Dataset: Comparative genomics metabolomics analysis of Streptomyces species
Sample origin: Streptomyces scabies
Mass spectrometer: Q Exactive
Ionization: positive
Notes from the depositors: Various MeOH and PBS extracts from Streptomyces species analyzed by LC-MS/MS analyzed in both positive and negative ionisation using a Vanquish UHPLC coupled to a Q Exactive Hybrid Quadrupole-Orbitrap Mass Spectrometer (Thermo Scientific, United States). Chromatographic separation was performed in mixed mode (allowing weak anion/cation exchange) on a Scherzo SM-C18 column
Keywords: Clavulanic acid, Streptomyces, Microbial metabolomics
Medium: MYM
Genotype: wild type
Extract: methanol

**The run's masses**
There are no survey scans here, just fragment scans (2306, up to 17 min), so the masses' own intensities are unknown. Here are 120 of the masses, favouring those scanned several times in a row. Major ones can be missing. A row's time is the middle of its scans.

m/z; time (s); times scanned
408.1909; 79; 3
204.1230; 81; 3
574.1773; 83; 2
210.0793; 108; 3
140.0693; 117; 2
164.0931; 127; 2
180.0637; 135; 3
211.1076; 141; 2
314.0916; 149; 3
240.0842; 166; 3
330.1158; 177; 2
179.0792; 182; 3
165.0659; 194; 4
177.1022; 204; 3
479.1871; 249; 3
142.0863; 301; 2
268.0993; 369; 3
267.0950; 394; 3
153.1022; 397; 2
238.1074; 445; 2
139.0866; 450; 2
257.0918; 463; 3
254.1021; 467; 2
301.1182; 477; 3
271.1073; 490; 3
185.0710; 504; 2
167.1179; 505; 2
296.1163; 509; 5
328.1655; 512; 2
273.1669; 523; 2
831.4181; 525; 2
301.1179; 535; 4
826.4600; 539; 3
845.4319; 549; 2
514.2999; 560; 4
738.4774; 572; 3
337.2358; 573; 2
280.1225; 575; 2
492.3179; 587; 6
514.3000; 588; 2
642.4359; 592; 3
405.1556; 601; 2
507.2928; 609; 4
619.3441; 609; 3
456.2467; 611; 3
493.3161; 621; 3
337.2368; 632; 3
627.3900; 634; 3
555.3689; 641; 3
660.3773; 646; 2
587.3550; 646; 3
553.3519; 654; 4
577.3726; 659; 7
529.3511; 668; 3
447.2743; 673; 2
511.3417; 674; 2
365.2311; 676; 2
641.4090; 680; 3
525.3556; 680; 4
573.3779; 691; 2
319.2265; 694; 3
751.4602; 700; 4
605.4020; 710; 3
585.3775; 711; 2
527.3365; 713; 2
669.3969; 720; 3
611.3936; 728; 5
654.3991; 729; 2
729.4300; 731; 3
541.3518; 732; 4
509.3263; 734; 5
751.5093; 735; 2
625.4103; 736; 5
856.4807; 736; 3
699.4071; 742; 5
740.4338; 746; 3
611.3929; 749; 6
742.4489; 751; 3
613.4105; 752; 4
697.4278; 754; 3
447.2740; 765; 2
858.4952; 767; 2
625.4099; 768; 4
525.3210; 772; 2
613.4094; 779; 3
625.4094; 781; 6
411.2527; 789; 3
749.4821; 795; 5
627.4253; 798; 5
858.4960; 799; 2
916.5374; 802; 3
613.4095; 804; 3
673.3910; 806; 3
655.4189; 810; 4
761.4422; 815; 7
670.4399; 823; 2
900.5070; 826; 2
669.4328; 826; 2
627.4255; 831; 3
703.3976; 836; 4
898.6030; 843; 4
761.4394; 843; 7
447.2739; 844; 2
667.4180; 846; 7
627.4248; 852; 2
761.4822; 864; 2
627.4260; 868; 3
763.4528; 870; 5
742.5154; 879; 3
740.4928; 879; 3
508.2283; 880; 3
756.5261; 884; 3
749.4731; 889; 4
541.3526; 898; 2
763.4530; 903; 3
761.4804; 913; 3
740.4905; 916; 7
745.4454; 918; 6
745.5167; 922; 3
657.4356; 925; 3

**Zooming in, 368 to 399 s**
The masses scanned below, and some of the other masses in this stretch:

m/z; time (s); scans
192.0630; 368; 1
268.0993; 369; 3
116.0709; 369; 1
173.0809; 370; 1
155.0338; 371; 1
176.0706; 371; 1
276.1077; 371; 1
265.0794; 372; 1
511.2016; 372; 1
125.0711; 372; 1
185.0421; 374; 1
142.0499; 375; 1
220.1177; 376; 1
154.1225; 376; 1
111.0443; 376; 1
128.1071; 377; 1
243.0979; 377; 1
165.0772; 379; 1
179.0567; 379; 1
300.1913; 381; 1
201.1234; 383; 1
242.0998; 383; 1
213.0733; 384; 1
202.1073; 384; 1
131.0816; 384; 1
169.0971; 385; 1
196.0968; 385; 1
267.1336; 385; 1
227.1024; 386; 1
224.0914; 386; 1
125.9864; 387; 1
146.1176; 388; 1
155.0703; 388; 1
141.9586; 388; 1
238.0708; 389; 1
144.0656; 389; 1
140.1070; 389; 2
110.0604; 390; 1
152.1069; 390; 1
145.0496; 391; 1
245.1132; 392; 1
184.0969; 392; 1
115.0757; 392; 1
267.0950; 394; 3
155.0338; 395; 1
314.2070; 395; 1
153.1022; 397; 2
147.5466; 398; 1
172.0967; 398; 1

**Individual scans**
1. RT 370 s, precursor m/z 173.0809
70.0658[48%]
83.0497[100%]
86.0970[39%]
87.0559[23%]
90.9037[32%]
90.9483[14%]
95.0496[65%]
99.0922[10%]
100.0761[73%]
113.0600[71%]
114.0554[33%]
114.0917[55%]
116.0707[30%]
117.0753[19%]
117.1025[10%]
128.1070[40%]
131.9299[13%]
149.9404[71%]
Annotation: Mass differences fit C2H4O2 to 113.0600. Low-mass fragments fit 116.0707 C5H10NO2+, 114.0554 C5H8NO2+, 113.0600 C6H9O2+, 100.0761 C5H10NO+, 99.0922 C5H11N2+, 95.0496 C6H7O+, 83.0497 C5H7O+. No formula scored well. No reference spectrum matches.

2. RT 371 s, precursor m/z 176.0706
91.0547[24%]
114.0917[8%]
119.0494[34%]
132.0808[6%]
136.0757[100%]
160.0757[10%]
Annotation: Ion formula C10H10NO2+; adduct and structure open. (p = 0.98).
Peak assignments:
- m/z 91.0547 C7H7+
- m/z 119.0494 C8H7O+
- m/z 132.0808 C9H10N+

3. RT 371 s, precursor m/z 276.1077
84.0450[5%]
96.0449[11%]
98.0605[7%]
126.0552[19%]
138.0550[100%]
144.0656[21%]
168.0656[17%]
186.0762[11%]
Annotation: Likely N-Acetylmuramic Acid, CC(=O)NC1C(O)OC(CO)C(O)C1OC(C)C(=O)O (C11H19NO8, [M+H-H2O]+). (p = 0.77). Likely class: Organooxygen compounds.
Peak assignments:
- m/z 84.0450 C4H6NO+
- m/z 96.0449 C5H6NO+
- m/z 98.0605 C5H8NO+
- m/z 126.0552 C6H8NO2+
- m/z 138.0550 C7H8NO2+
- m/z 144.0656 C6H10NO3+
- m/z 168.0656 C8H10NO3+
- m/z 186.0762 C8H12NO4+
Structure candidates, most likely first:
- 0.77 N-Acetylmuramic Acid, CC(=O)NC1C(O)OC(CO)C(O)C1OC(C)C(=O)O as [M+H-H2O]+
- 0.13 CC(O)=NC1C2OCC(O2)C(O)C1OC(C)C(=O)O as [M+H]+
- 0.10 something else

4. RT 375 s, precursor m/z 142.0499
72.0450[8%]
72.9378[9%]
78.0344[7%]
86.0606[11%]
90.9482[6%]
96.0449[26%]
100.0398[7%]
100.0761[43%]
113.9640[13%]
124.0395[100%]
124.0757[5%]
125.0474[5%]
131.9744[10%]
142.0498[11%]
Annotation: C6H8NO3+; most likely C6H7NO3 as [M+H]+. No structure assigned. (p = 0.92).
Peak assignments:
- m/z 72.0450 C3H6NO+
- m/z 78.0344 C5H4N+
- m/z 86.0606 C4H8NO+
- m/z 96.0449 C5H6NO+
- m/z 100.0398 C4H6NO2+
- m/z 124.0395 C6H6NO2+
- m/z 142.0498 C6H8NO3+ (precursor)

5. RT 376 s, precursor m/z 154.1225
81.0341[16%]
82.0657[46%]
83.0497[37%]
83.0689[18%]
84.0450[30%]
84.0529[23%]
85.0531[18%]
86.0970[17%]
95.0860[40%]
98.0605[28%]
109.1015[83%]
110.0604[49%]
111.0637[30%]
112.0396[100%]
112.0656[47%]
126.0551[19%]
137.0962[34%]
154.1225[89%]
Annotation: Ion formula C9H16NO+; adduct and structure open. (p = 0.99).
Peak assignments:
- m/z 81.0341 C5H5O+
- m/z 82.0657 C5H8N+
- m/z 83.0497 C5H7O+
- m/z 84.0450 C4H6NO+
- m/z 86.0970 C5H12N+
- m/z 95.0860 C7H11+
- m/z 98.0605 C5H8NO+
- m/z 109.1015 C8H13+
- m/z 110.0604 C6H8NO+
- m/z 137.0962 C9H13O+
- m/z 154.1225 C9H16NO+ (precursor)

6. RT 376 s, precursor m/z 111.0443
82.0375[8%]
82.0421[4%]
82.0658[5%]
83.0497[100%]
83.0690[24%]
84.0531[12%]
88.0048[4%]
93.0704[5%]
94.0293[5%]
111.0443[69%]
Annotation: Ion formula C6H7O2+; adduct and structure open. May be an in-source fragment. (p = 0.94).
Peak assignments:
- m/z 83.0497 C5H7O+
- m/z 111.0443 C6H7O2+ (precursor)

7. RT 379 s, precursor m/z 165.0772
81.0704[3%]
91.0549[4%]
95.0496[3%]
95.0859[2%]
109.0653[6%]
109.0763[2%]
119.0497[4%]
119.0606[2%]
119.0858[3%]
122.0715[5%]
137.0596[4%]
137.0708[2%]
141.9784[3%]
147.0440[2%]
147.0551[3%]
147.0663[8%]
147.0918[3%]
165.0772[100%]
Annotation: C7H9N4O+; most likely C7H8N4O as [M+H]+. No structure assigned.

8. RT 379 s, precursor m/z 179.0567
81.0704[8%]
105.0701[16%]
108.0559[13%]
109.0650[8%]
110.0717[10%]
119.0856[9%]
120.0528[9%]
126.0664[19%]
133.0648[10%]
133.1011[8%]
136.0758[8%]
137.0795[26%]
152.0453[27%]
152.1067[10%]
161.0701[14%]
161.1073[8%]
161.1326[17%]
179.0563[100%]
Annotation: Tentative composition C7H7N4O2+. A better scan would help confirm this.

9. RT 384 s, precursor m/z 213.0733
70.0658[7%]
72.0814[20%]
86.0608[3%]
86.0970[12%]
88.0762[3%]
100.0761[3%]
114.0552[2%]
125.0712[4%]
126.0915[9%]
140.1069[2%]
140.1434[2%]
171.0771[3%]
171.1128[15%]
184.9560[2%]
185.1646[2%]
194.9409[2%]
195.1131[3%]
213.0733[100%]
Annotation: Low-mass fragments fit 171.0771 C7H11N2O3+. No formula scored well. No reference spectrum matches.

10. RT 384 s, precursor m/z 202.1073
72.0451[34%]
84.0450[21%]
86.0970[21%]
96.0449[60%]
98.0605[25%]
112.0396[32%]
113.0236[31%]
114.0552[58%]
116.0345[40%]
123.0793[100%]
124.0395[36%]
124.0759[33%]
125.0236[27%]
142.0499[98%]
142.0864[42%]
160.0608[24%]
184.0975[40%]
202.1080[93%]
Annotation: Ion formula C9H16NO4+; adduct and structure open. (p = 1.00).
Peak assignments:
- m/z 72.0451 C3H6NO+
- m/z 84.0450 C4H6NO+
- m/z 86.0970 C5H12N+
- m/z 96.0449 C5H6NO+
- m/z 98.0605 C5H8NO+
- m/z 112.0396 C5H6NO2+
- m/z 113.0236 C5H5O3+
- m/z 114.0552 C5H8NO2+
- m/z 116.0345 C4H6NO3+
- m/z 124.0395 C6H6NO2+
- m/z 124.0759 C7H10NO+
- m/z 125.0236 C6H5O3+
- m/z 142.0499 C6H8NO3+
- m/z 142.0864 C7H12NO2+
- m/z 160.0608 C6H10NO4+
- m/z 184.0975 C9H14NO3+
- m/z 202.1080 C9H16NO4+ (precursor)

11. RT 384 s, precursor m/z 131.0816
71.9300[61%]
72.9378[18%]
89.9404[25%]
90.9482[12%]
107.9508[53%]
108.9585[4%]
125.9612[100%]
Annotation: C5H11N2O2+; most likely C5H10N2O2 as [M+H]+. No structure assigned. Much of the strong signal is not assigned to this ion.

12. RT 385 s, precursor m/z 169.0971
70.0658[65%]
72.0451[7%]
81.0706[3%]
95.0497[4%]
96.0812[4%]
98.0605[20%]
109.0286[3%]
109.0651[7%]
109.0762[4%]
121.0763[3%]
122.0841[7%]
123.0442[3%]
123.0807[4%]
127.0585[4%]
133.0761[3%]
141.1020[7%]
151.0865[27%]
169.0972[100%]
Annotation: [M+H]+ of C8H12N2O2; best candidate, uncertain: Cyclo(-Ala-Pro), CC1N=C(O)C2CCCN2C1=O. (p = 0.53).
Peak assignments:
- m/z 70.0658 C4H8N+
- m/z 72.0451 C3H6NO+
- m/z 81.0706 C6H9+
- m/z 95.0497 C6H7O+
- m/z 96.0812 C6H10N+
- m/z 98.0605 C5H8NO+
- m/z 109.0286 C6H5O2+
- m/z 109.0651 C7H9O+
- m/z 109.0762 C6H9N2+
- m/z 121.0763 C7H9N2+
- m/z 122.0841 C7H10N2+•
- m/z 123.0442 C7H7O2+
- m/z 133.0761 C8H9N2+
- m/z 141.1020 C7H13N2O+
- m/z 151.0865 C8H11N2O+
- m/z 169.0972 C8H13N2O2+ (precursor)
Structure candidates for C8H12N2O2 [M+H]+, most likely first:
- 0.53 Cyclo(-Ala-Pro), CC1N=C(O)C2CCCN2C1=O
- 0.03 N-ethenyl-N-[2-[ethenyl(formyl)amino]ethyl]formamide, C=CN(C=O)CCN(C=C)C=O
- 0.03 3-[2-[[(Z)-3-oxoprop-1-enyl]amino]ethylamino]prop-2-enal, O=CC=CNCCNC=CC=O
- 0.41 something else

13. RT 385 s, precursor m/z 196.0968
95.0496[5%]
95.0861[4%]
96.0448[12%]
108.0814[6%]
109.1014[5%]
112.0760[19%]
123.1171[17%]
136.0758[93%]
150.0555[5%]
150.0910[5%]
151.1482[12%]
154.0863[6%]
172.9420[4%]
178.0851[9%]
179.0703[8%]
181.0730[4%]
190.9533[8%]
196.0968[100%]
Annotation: C10H14NO3+; most likely C10H13NO3 as [M+H]+. No structure assigned. (p = 0.77).
Peak assignments:
- m/z 95.0496 C6H7O+
- m/z 95.0861 C7H11+
- m/z 96.0448 C5H6NO+
- m/z 108.0814 C7H10N+
- m/z 109.1014 C8H13+
- m/z 112.0760 C6H10NO+
- m/z 136.0758 C8H10NO+
- m/z 150.0555 C8H8NO2+
- m/z 150.0910 C9H12NO+
- m/z 154.0863 C8H12NO2+
- m/z 179.0703 C10H11O3+
- m/z 196.0968 C10H14NO3+ (precursor)

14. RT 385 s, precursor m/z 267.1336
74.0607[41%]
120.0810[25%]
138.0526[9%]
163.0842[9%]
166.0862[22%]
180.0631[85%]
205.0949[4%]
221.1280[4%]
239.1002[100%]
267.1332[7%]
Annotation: Ion formula C13H19N2O4+; adduct and structure open.

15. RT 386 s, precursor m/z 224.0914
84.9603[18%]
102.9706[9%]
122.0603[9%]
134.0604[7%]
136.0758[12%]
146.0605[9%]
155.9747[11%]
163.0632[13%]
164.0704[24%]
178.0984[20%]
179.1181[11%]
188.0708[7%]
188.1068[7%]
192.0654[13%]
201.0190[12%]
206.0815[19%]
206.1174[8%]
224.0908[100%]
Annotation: C11H14NO4+; most likely C11H13NO4 as [M+H]+. No structure assigned.

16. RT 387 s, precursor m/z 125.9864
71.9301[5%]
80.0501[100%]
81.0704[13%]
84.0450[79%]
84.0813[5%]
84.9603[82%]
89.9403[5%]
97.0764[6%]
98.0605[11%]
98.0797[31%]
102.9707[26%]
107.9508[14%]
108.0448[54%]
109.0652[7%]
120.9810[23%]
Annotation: Likely inorganic or metal-containing ion. A better scan would help confirm this. (p = 0.78)

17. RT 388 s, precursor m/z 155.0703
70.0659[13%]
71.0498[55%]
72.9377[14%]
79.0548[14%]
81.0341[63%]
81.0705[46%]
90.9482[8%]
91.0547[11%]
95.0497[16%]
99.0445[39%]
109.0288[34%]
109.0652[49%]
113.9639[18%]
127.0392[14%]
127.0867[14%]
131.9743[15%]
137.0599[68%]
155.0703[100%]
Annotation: Mass differences fit H2O to 137.0599, CH2O2 to 109.0652, C2H6O to 109.0288, C2H2O3 to 81.0705. Low-mass fragments fit 137.0599 C8H9O2+, 127.0392 C6H7O3+, 109.0652 C7H9O+, 109.0288 C6H5O2+, 99.0445 C5H7O2+, 95.0497 C6H7O+, 91.0547 C7H7+, 81.0705 C6H9+, 79.0548 C6H7+. No formula scored well. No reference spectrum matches.

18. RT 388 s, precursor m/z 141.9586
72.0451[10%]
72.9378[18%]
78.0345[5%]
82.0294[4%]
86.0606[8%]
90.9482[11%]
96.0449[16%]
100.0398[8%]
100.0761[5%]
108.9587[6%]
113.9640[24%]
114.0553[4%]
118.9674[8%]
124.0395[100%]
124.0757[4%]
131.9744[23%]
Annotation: Likely inorganic or metal-containing ion. A better scan would help confirm this. (p = 0.78)

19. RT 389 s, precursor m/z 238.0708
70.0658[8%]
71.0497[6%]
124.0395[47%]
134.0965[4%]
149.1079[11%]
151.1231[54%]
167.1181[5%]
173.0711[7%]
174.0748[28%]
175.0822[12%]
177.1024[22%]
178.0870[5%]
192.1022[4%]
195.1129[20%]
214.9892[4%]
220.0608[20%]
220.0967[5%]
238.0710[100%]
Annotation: Tentative composition C11H12NO5+. This ion alone may not settle the call.

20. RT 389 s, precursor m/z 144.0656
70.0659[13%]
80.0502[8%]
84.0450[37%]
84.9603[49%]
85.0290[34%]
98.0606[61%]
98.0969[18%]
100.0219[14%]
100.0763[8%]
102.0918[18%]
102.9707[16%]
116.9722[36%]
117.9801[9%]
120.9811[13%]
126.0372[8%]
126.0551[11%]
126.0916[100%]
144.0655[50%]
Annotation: Ion formula C6H10NO3+; adduct and structure open.

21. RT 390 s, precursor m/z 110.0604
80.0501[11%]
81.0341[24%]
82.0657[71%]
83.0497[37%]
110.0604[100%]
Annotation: Ion formula C6H8NO+; adduct and structure open. (p = 1.00).
Peak assignments:
- m/z 80.0501 C5H6N+
- m/z 81.0341 C5H5O+
- m/z 82.0657 C5H8N+
- m/z 83.0497 C5H7O+
- m/z 110.0604 C6H8NO+ (precursor)

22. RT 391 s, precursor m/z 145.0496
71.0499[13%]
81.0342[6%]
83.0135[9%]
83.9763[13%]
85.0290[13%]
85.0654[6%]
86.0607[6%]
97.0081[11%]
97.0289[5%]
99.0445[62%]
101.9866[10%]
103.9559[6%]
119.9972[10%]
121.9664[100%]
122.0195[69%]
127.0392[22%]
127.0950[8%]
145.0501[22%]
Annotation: Ion formula C6H9O4+; adduct and structure open. Much of the strong signal is not assigned to this ion.

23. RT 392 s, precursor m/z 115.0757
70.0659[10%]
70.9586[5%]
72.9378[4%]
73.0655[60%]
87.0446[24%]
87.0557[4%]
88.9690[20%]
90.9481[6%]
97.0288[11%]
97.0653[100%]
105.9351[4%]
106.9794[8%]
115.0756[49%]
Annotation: C6H11O2+; most likely C6H10O2 as [M+H]+. No structure assigned. (p = 0.98). Likely class: Lactones.
Peak assignments:
- m/z 73.0655 C4H9O+
- m/z 87.0446 C4H7O2+
- m/z 97.0653 C6H9O+
- m/z 115.0756 C6H11O2+ (precursor)
Structure candidates for C6H10O2 [M+H]+, most likely first:
- 0.18 5-Hexanolide, CC1CCCC(=O)O1
- 0.08 3-hexenoic acid, CCC=CCC(=O)O
- 0.04 Hexane-2,5-dione, CC(=O)CCC(C)=O
- 0.03 4-ethyl-4-methyloxetan-2-one, CCC1(C)CC(=O)O1
- 0.03 Gamma-Caprolactone, CCC1CCC(=O)O1
- 0.64 something else

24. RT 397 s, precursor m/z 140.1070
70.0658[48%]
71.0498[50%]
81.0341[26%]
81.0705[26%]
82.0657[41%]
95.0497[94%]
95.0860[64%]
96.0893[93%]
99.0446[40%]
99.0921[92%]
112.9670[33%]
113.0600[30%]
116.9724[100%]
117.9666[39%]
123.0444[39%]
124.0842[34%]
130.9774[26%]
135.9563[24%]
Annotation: C8H14NO+; most likely C8H13NO as [M+H]+. No structure assigned. Much of the strong signal is not assigned to this ion.

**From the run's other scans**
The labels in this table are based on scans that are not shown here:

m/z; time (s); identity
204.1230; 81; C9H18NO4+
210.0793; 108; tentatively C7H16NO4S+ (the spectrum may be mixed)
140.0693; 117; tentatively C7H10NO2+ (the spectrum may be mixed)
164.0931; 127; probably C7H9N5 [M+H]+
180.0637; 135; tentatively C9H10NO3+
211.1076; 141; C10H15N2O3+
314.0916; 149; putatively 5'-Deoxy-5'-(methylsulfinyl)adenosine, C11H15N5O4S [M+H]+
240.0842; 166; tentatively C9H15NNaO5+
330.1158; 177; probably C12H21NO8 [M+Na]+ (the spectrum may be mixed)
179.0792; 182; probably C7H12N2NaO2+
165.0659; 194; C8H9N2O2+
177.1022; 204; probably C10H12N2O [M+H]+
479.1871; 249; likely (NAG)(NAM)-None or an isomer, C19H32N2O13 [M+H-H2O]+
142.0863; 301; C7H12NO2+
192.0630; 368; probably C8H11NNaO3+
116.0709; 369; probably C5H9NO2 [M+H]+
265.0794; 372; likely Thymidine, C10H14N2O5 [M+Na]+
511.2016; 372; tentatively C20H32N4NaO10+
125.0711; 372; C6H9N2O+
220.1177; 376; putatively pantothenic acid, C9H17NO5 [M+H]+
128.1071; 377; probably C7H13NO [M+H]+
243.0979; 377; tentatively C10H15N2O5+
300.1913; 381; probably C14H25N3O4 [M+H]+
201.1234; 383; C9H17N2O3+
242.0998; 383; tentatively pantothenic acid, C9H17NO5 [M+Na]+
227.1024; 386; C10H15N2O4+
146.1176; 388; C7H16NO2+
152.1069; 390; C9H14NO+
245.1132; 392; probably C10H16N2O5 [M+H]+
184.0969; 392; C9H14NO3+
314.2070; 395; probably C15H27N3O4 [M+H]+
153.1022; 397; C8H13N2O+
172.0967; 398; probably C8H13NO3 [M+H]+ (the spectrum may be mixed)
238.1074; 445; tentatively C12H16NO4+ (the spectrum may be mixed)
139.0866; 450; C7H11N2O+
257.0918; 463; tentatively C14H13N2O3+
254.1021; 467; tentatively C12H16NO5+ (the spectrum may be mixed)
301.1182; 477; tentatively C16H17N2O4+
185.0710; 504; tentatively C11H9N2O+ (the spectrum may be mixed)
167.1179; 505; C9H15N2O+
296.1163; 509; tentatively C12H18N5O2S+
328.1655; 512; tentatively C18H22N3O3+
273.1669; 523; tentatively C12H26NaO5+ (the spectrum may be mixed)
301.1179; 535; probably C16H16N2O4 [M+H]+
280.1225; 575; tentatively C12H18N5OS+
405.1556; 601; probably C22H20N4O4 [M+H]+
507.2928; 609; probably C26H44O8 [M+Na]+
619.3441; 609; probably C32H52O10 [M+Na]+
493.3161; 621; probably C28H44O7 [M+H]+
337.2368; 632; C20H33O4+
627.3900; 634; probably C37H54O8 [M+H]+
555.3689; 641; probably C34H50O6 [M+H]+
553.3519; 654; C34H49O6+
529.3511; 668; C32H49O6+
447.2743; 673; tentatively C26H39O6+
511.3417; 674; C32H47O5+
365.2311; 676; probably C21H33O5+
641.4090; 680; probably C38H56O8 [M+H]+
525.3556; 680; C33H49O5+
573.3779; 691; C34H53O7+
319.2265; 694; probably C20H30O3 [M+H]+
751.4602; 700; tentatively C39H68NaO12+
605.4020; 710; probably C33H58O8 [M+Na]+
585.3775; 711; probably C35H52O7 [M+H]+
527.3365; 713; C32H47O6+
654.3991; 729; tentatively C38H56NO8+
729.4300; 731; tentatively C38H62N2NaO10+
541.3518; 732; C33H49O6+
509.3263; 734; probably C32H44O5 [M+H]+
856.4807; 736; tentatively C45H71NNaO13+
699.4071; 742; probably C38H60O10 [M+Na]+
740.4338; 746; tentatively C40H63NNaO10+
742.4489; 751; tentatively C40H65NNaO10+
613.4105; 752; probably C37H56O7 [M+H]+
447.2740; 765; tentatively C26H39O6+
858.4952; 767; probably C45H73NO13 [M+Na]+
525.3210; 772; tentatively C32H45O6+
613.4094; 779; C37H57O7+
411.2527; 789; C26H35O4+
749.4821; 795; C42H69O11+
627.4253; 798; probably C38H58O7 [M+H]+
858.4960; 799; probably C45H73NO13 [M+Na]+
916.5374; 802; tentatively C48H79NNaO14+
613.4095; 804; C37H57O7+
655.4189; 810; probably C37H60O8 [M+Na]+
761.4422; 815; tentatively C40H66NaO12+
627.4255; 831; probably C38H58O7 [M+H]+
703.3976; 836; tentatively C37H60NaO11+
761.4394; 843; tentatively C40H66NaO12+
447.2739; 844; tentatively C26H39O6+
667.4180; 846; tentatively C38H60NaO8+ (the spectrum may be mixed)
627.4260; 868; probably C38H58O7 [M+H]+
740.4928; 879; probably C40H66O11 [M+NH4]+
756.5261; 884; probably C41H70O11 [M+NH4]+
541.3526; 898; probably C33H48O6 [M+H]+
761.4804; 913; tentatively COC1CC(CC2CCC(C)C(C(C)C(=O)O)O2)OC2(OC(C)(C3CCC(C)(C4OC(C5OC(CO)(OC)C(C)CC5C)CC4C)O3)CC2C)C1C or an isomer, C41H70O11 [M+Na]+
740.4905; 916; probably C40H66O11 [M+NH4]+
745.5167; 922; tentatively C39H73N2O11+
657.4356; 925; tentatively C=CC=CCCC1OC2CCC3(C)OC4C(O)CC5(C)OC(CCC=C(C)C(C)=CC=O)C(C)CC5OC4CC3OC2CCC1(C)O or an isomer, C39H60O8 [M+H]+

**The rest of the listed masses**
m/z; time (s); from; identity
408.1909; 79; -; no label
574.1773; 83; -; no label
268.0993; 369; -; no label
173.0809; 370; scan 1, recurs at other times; no label (perhaps background, or a peak's tail)
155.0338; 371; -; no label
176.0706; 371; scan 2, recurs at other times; C10H10NO2+ (perhaps background, or a peak's tail)
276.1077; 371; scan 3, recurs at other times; likely N-Acetylmuramic Acid, C11H19NO8 [M+H-H2O]+ (perhaps background, or a peak's tail)
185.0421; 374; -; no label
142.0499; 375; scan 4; probably C6H7NO3 [M+H]+
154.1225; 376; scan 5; C9H16NO+
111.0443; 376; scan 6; probably C6H7O2+
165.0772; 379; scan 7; probably C7H8N4O [M+H]+
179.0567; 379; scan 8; tentatively C7H7N4O2+
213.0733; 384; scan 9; no label
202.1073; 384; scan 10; C9H16NO4+
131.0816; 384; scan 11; probably C5H10N2O2 [M+H]+ (the spectrum may be mixed)
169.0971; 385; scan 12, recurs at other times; tentatively Cyclo(-Ala-Pro), C8H12N2O2 [M+H]+ (perhaps background, or a peak's tail)
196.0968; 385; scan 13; probably C10H13NO3 [M+H]+
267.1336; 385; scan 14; probably C13H19N2O4+
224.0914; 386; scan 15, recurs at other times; probably C11H13NO4 [M+H]+ (perhaps background, or a peak's tail)
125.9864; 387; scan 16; probably an inorganic or metal-containing ion
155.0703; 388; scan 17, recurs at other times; no label (perhaps background, or a peak's tail)
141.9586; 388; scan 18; probably an inorganic or metal-containing ion
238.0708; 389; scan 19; tentatively C11H12NO5+
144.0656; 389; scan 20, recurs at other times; probably C6H10NO3+ (perhaps background, or a peak's tail)
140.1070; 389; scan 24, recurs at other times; probably C8H13NO [M+H]+ (the spectrum may be mixed) (perhaps background, or a peak's tail)
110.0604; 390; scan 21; C6H8NO+
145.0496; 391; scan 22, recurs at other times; probably C6H9O4+ (the spectrum may be mixed) (perhaps background, or a peak's tail)
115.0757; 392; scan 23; probably C6H10O2 [M+H]+
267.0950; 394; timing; probably [M+Na]+ of the molecule that gives 245.1132 (C10H16N2O5)
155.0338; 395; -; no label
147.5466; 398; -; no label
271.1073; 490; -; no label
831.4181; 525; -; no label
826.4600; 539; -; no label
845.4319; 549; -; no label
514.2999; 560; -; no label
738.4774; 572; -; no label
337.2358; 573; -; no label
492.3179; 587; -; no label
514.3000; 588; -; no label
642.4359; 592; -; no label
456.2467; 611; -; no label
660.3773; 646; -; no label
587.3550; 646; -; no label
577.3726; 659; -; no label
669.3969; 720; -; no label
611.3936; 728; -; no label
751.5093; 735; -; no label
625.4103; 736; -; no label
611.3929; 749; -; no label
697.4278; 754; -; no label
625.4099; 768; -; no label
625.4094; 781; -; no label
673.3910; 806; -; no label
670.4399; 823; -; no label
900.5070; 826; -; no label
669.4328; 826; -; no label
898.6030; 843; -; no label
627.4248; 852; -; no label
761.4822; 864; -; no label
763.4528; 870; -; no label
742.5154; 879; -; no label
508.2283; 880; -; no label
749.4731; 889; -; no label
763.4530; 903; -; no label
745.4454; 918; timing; probably [M+Na]+ of the molecule that gives 740.4905 (C40H66O11)

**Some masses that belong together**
- At 392 s, 2 masses probably come from one molecule, C10H16N2O5: 245.1132 [M+H]+ and 267.0950 [M+Na]+.
- At 916 s, 2 masses probably come from one molecule, C40H66O11: 740.4905 [M+NH4]+ and 745.4454 [M+Na]+.